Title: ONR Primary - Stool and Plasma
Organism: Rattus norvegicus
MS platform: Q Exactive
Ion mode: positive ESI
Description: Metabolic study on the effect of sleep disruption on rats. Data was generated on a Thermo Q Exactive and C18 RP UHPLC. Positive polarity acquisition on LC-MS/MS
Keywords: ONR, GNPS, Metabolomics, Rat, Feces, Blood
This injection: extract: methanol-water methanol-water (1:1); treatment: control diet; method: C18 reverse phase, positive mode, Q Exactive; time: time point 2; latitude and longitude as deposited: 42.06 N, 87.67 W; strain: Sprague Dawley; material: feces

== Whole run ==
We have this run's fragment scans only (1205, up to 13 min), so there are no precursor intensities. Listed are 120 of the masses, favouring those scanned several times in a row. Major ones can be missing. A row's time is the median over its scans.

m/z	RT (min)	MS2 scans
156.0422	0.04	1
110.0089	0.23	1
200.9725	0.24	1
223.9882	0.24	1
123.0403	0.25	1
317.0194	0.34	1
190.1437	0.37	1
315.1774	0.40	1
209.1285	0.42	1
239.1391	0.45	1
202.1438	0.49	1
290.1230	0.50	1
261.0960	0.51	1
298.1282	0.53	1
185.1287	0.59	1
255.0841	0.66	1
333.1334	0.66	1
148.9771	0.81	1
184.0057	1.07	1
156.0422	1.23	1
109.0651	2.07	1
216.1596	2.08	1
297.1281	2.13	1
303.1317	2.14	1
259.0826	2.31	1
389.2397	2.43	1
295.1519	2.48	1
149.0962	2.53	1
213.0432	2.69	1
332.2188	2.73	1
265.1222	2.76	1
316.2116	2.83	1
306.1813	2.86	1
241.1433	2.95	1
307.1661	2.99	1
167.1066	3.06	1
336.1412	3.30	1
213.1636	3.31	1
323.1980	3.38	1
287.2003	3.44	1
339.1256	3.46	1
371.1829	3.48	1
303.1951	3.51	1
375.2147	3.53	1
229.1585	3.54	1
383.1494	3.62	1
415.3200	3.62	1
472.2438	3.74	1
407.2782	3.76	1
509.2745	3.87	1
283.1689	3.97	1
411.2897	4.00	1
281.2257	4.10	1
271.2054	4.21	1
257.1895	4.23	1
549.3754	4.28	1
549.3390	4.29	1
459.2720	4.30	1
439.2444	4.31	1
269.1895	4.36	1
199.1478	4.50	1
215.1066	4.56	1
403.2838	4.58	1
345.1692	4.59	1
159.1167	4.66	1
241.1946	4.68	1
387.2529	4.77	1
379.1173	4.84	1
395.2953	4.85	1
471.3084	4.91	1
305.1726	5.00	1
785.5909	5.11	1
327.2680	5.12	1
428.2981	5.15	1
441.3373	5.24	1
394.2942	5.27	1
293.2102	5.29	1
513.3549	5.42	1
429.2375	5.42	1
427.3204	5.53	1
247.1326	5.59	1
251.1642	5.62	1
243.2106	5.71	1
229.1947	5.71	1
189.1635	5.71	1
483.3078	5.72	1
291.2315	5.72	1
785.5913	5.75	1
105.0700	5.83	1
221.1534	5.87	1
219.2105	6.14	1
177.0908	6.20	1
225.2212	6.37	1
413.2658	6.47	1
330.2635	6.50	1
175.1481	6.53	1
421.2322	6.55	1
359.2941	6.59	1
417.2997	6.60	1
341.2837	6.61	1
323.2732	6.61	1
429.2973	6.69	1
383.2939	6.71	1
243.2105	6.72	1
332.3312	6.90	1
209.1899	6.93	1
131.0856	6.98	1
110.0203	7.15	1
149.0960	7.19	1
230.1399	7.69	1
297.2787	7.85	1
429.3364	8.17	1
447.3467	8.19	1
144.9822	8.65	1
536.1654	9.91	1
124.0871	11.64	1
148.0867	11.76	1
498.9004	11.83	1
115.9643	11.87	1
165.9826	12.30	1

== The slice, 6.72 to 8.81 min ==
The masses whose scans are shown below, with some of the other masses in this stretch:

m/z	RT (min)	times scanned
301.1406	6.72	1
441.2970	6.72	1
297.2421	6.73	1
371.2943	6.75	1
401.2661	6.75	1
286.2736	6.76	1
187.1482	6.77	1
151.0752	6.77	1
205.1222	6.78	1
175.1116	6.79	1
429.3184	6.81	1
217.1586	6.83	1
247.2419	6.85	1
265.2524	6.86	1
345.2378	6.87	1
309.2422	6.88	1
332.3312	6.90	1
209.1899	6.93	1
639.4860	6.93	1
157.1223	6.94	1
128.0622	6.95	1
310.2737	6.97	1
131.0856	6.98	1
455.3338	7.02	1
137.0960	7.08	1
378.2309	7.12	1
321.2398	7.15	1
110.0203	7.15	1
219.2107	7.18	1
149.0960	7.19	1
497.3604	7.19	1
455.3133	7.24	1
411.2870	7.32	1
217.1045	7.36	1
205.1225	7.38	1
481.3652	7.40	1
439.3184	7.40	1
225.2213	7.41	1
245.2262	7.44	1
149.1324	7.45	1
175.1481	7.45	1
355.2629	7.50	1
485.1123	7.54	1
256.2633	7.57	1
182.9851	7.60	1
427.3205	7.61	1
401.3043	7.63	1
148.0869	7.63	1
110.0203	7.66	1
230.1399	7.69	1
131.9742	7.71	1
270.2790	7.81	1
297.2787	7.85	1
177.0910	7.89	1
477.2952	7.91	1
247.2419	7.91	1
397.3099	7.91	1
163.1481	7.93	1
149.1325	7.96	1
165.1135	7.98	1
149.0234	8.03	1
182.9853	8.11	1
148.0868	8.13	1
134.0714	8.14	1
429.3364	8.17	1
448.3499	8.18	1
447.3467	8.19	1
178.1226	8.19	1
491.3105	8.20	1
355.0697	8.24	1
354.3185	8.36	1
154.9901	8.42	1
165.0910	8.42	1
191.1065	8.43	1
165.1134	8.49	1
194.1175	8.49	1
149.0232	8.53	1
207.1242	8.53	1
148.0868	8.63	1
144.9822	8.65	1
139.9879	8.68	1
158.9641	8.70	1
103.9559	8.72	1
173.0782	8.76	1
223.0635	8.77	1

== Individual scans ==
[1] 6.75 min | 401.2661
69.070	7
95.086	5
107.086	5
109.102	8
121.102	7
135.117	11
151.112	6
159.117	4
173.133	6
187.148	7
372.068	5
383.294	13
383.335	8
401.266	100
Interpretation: Likely formula C23H38O4 ([M+Na]+, ion C23H38NaO4+). Another ion of the same compound would help confirm this.
Annotated peaks:
  69.070 C5H9+
  95.086 C7H11+
  107.086 C8H11+
  109.102 C8H13+
  121.102 C9H13+
  135.117 C10H15+
  151.112 C10H15O+
  159.117 C12H15+
  173.133 C13H17+
  187.148 C14H19+
  401.266 precursor

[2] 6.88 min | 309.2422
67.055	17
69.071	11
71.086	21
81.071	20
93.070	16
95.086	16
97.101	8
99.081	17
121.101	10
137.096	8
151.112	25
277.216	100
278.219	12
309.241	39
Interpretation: Likely the lipid FA 18:3;O methyl ester (C19H32O3, [M+H]+).
Annotated peaks:
  67.055 C5H7+
  69.071 C5H9+
  71.086 C5H11+
  81.071 C6H9+
  93.070 C7H9+
  95.086 C7H11+
  97.101 C7H13+
  99.081 C6H11O+
  121.101 C9H13+
  137.096 C9H13O+
  151.112 C10H15O+
  277.216 C18H29O2+ (CH4O lost)
  309.241 precursor

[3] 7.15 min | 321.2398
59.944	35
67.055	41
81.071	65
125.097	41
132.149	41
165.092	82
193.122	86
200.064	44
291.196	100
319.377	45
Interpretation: Composition C18H34NaO3+; not identified further. Another ion of the same compound would help confirm this. Much of the strong signal is not assigned to this ion.

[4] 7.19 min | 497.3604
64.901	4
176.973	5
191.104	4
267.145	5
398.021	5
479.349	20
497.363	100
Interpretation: Ion formula probably C32H49O4+. A better scan would help confirm this.

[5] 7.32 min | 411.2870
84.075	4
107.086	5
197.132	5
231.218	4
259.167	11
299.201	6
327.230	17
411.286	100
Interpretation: Ion formula probably C25H40NaO3+. A better scan would help confirm this.
Annotated peaks:
  107.086 C8H11+
  259.167 C15H24NaO2+
  299.201 C20H27O2+
  327.230 C20H32NaO2+ (C5H8O lost)
  411.286 precursor

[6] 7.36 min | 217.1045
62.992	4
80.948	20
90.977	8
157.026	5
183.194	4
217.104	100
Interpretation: Likely inorganic or metal-containing ion. A better scan would help confirm this.

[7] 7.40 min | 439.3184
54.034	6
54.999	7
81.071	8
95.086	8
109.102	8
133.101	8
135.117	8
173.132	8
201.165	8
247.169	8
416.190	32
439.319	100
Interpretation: Ion formula probably C27H44NaO3+.
Annotated peaks:
  81.071 C6H9+
  95.086 C7H11+
  109.102 C8H13+
  133.101 C10H13+
  135.117 C10H15+
  173.132 C13H17+
  201.165 C15H21+
  247.169 C16H23O2+
  439.319 precursor
Possible structures for C27H44O3 [M+Na]+ (probability):
  Calcitriol, C=C1C(=CC=C2CCCC3(C)C2CCC3C(C)CCCC(C)(C)O)CC(O)CC1O 42%
  other 58%

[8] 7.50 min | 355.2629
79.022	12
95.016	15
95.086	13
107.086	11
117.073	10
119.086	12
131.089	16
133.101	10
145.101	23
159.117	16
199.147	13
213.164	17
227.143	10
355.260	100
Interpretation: Tentative formulas, best first: C24H35O2+, score 0.75. If C24H35O2+: assigned ions: 227.143 C16H19O+, 213.164 C16H21+, 159.117 C12H15+, 145.101 C11H13+, 133.101 C10H13+, 119.086 C9H11+, 107.086 C8H11+, 95.086 C7H11+.

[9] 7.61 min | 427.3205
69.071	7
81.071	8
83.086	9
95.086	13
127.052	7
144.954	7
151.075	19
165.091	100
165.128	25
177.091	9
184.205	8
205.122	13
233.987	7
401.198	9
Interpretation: Likely formula C28H42O3 ([M+H]+, ion C28H43O3+).
Annotated peaks:
  69.071 C5H9+
  81.071 C6H9+
  83.086 C6H11+
  95.086 C7H11+
  151.075 C9H11O2+
  165.091 C10H13O2+
  165.128 C11H17O+
  177.091 C11H13O2+
Possible structures for C28H42O3 [M+H]+ (probability):
  CC(C)=CCCC(C)=CCCC(C)=CCCC(C)(O)CCC1=CC(=O)C(C)=C(C)C1=O 29%
  CC(C)=CCCC(C)=CCCC(C)=CCCC(C)(O)CCC1=C(C)C(=O)C=C(C)C1=O 14%
  CCC(C)=CCCC(C)=CCCC(C)=CCC(C)(O)CCC1=CC(=O)C(C)=C(C)C1=O 5%
  other 52%

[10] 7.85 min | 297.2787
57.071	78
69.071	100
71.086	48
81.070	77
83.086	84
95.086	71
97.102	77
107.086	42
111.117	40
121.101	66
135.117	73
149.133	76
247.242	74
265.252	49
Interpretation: A weak lead: FA 18:1 methyl ester, C19H36O2, [M+H]+.
Annotated peaks:
  57.071 C4H9+
  69.071 C5H9+
  71.086 C5H11+
  81.070 C6H9+
  83.086 C6H11+
  95.086 C7H11+
  97.102 C7H13+
  107.086 C8H11+
  111.117 C8H15+
  121.101 C9H13+
  135.117 C10H15+
  149.133 C11H17+
  247.242 C18H31+
  265.252 C18H33O+ (CH4O lost)

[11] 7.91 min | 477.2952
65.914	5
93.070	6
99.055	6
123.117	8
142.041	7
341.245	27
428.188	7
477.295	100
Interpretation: Low-mass fragments fit 123.117 C9H15+, 93.070 C7H9+. Tentative formulas, best first: C26H41N2O6+, score 0.30.

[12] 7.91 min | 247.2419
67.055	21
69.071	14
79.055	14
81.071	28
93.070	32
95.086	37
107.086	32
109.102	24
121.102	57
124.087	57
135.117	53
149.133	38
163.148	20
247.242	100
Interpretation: Composition C18H31+; not identified further.
Annotated peaks:
  67.055 C5H7+
  69.071 C5H9+
  79.055 C6H7+
  81.071 C6H9+
  93.070 C7H9+
  95.086 C7H11+
  107.086 C8H11+
  109.102 C8H13+
  121.102 C9H13+
  135.117 C10H15+
  149.133 C11H17+ (C7H14 lost)
  163.148 C12H19+ (C6H12 lost)
  247.242 precursor

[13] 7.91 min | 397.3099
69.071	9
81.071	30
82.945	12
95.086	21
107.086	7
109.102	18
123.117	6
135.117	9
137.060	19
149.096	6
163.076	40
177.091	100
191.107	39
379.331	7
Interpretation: [M+H]+ of C27H40O2; best candidate, uncertain: delta-Tocotrienol, CC(C)=CCCC(C)=CCCC(C)=CCCC1(C)CCc2cc(O)cc(C)c2O1. Likely class: Prenol lipids.
Annotated peaks:
  69.071 C5H9+
  81.071 C6H9+
  95.086 C7H11+
  107.086 C8H11+
  109.102 C8H13+
  123.117 C9H15+
  135.117 C10H15+
  137.060 C8H9O2+
  149.096 C10H13O+
  163.076 C10H11O2+
  177.091 C11H13O2+
  191.107 C12H15O2+
Possible structures for C27H40O2 [M+H]+ (probability):
  delta-Tocotrienol, CC(C)=CCCC(C)=CCCC(C)=CCCC1(C)CCc2cc(O)cc(C)c2O1 65%
  CC(C)=CCCC(C)=CCCC=CCCC1(C)CCc2cc(O)c(C)c(C)c2O1 10%
  CC(C)=CCCC(C)=CCCC(C)=CCCC1(C)CCc2c(C)ccc(O)c2O1 5%
  CC(C)=CCCC(C)=CCCC(C)=CCCC1(C)CCc2cc(O)c(C)cc2O1 4%
  CC(C)=CCCC(C)=CCCC(C)=CCCC1(C)CCc2c(ccc(O)c2C)O1 4%
  other 12%

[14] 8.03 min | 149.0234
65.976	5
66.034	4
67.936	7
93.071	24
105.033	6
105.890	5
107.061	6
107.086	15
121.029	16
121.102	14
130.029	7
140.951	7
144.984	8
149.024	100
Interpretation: Ion formula probably C8H5O3+.

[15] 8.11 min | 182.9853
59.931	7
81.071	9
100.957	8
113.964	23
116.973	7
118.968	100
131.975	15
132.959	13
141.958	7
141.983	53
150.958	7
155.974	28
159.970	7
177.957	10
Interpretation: Likely inorganic or metal-containing ion.

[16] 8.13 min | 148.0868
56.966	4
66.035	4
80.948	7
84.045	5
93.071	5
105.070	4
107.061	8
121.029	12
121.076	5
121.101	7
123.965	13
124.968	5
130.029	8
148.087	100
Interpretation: Ion formula probably C8H10N3+.

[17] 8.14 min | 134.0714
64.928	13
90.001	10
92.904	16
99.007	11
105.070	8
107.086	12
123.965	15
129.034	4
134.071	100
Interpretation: Composition C7H8N3+; not identified further. A better scan would help confirm this.

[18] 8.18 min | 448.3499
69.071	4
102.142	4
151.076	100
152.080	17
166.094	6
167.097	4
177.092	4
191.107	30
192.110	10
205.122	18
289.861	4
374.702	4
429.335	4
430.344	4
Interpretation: Likely formula C28H46O4 ([M+H]+, ion C28H47O4+). The selected precursor is its M+1 isotope peak.

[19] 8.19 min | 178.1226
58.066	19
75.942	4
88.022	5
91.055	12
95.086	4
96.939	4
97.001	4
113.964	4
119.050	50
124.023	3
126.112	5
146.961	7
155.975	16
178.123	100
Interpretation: Composition C11H16NO+; not identified further. A better scan would help confirm this.
Annotated peaks:
  58.066 C3H8N+
  91.055 C7H7+ (C4H9NO lost)
  95.086 C7H11+ (C4H5NO lost)
  119.050 C8H7O+ (C3H9N lost)
  178.123 precursor
Possible structures for C11H16NO [M]+ (probability):
  (2-formylphenyl)methyl-trimethylazanium, C[N+](C)(C)Cc1ccccc1C=O 25%
  trimethyl(phenacyl)azanium, C[N+](C)(C)CC(=O)c1ccccc1 15%
  (3-formylphenyl)methyl-trimethylazanium, C[N+](C)(C)Cc1cccc(C=O)c1 9%
  (4-formylphenyl)methyl-trimethylazanium, C[N+](C)(C)Cc1ccc(C=O)cc1 6%
  other 45%

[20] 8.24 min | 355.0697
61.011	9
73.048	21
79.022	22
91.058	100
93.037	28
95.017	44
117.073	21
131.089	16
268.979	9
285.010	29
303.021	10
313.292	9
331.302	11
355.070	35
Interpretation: Likely siloxane background ion. A better scan would help confirm this.

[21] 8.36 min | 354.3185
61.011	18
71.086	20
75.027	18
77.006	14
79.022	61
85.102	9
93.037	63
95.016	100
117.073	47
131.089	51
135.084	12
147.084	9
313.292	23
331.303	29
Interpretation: Low-mass fragments fit 85.102 C6H13+.

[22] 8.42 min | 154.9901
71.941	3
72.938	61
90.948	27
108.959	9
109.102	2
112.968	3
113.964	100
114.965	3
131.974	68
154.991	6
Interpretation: Likely inorganic or metal-containing ion.

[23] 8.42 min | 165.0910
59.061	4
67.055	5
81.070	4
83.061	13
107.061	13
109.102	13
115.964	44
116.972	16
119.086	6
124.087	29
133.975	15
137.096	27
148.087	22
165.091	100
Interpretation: Ion formula probably C10H13O2+.

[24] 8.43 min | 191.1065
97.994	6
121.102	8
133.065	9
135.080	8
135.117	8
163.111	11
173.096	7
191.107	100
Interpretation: Composition C12H15O2+; not identified further. A better scan would help confirm this.
Annotated peaks:
  121.102 C9H13+ (C3H2O2 lost)
  133.065 C9H9O+ (C3H6O lost)
  135.080 C9H11O+ (C3H4O lost)
  135.117 C10H15+ (C2O2 lost)
  163.111 C11H15O+ (CO lost)
  173.096 C12H13O+ (H2O lost)
  191.107 precursor

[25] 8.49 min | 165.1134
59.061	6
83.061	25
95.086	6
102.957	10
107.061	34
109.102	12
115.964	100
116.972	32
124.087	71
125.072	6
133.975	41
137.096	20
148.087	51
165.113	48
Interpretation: Ion formula probably C8H13N4+.

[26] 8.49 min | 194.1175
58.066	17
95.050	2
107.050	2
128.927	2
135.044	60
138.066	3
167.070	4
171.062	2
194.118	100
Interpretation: [M]+ of C11H16NO2; best candidate, uncertain: (4-carboxyphenyl)methyl-trimethylazanium, C[N+](C)(C)Cc1ccc(C(=O)O)cc1.
Annotated peaks:
  58.066 C3H8N+
  135.044 C8H7O2+ (C3H9N lost)
  194.118 precursor
Possible structures for C11H16NO2 [M]+ (probability):
  (4-carboxyphenyl)methyl-trimethylazanium, C[N+](C)(C)Cc1ccc(C(=O)O)cc1 57%
  (3-carboxyphenyl)methyl-trimethylazanium, C[N+](C)(C)Cc1cccc(C(=O)O)c1 6%
  other 37%

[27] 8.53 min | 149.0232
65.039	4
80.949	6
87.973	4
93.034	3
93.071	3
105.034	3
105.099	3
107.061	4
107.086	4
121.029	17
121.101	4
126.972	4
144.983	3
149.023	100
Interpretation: Composition C8H5O3+; not identified further.

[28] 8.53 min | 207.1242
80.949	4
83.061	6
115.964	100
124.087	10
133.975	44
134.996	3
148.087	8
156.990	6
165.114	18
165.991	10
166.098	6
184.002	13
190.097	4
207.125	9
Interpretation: Composition C10H15N4O+; not identified further. A better scan would help confirm this. Much of the strong signal is not assigned to this ion.

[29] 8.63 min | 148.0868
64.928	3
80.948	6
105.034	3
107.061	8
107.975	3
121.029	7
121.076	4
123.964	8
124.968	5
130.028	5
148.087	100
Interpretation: Ion formula probably C8H10N3+.

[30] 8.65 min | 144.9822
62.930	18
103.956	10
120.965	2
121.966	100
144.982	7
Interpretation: Likely inorganic or metal-containing ion.

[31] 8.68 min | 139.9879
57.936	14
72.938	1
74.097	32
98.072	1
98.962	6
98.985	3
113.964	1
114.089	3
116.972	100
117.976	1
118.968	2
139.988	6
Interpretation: Likely inorganic or metal-containing ion. A better scan would help confirm this.

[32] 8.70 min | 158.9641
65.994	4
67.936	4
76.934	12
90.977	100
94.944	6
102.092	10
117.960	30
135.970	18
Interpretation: Likely salt cluster ion.

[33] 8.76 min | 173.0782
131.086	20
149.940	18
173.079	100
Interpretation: Likely inorganic or metal-containing ion. A better scan would help confirm this.

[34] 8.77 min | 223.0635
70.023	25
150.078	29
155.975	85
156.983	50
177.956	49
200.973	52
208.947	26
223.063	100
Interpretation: Likely inorganic or metal-containing ion.

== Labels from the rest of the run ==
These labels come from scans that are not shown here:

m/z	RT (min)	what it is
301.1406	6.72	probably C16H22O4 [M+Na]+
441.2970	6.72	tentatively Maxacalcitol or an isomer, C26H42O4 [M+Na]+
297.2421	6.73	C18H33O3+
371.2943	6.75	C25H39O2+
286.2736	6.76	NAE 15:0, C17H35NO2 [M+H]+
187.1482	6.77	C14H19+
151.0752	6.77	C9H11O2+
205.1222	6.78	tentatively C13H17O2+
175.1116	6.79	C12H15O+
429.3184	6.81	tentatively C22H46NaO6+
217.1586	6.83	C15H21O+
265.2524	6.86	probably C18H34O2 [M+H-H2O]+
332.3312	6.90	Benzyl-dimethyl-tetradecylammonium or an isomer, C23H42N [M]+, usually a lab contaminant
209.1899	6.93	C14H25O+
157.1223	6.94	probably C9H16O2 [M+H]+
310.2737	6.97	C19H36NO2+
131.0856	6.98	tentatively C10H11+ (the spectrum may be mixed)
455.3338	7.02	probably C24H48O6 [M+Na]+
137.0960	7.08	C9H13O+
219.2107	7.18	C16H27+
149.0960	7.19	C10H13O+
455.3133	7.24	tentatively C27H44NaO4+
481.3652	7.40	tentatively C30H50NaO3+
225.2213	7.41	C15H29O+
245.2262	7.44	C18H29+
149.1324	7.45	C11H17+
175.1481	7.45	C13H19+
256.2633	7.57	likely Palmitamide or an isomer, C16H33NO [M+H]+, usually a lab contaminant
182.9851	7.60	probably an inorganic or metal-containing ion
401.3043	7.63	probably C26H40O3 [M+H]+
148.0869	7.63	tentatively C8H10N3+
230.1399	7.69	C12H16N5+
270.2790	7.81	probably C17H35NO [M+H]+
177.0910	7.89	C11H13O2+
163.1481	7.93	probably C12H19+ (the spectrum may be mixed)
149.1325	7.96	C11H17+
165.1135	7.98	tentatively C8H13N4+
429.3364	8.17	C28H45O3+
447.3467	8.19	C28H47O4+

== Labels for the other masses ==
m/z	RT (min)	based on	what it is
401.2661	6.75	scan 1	probably C23H38O4 [M+Na]+
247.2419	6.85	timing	probably [M+H-2H2O]+ of the molecule that gives 265.2524 (C18H34O2)
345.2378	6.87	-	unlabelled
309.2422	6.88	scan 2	likely FA 18:3;O methyl ester, C19H32O3 [M+H]+
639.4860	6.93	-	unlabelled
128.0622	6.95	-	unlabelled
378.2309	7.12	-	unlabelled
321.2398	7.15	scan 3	probably C18H34NaO3+ (the spectrum may be mixed)
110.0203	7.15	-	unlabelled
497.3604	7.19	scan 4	tentatively C32H49O4+
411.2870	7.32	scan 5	tentatively C25H40NaO3+
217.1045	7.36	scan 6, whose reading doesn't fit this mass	unlabelled
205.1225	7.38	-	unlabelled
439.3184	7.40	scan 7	tentatively C27H44NaO3+
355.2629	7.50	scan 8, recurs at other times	unlabelled (perhaps background, or a peak's tail)
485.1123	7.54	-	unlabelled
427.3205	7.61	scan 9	probably C28H42O3 [M+H]+
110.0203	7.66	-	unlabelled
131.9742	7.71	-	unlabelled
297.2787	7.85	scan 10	tentatively FA 18:1 methyl ester, C19H36O2 [M+H]+
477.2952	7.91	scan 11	unlabelled
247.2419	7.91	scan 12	C18H31+
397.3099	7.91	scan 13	tentatively delta-Tocotrienol, C27H40O2 [M+H]+
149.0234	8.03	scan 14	tentatively C8H5O3+
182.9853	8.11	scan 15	probably an inorganic or metal-containing ion
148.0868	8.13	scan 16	tentatively C8H10N3+
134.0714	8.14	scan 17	probably C7H8N3+
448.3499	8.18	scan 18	perhaps an isotope peak of C28H47O4+
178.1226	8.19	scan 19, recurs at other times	probably C11H16NO+ (perhaps background, or a peak's tail)
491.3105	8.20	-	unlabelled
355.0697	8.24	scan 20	probably a siloxane background ion
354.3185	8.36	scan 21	unlabelled
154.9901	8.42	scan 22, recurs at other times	probably an inorganic or metal-containing ion (perhaps background, or a peak's tail)
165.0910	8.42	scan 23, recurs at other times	tentatively C10H13O2+ (perhaps background, or a peak's tail)
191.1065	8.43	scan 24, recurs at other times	probably C12H15O2+ (perhaps background, or a peak's tail)
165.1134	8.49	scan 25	tentatively C8H13N4+
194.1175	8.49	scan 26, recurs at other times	tentatively (4-carboxyphenyl)methyl-trimethylazanium, C11H16NO2 [M]+, usually a lab contaminant (perhaps background, or a peak's tail)
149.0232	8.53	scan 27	probably C8H5O3+
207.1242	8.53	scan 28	probably C10H15N4O+ (the spectrum may be mixed)
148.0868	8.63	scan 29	tentatively C8H10N3+
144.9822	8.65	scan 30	probably an inorganic or metal-containing ion
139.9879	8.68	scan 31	probably an inorganic or metal-containing ion
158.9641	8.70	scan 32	probably a salt cluster ion
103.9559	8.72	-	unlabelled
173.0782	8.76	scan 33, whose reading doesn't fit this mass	unlabelled
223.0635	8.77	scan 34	probably an inorganic or metal-containing ion

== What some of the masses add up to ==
- At 6.86 min, 2 masses probably come from one molecule, C18H34O2: 265.2524 [M+H-H2O]+ and 247.2419 [M+H-2H2O]+.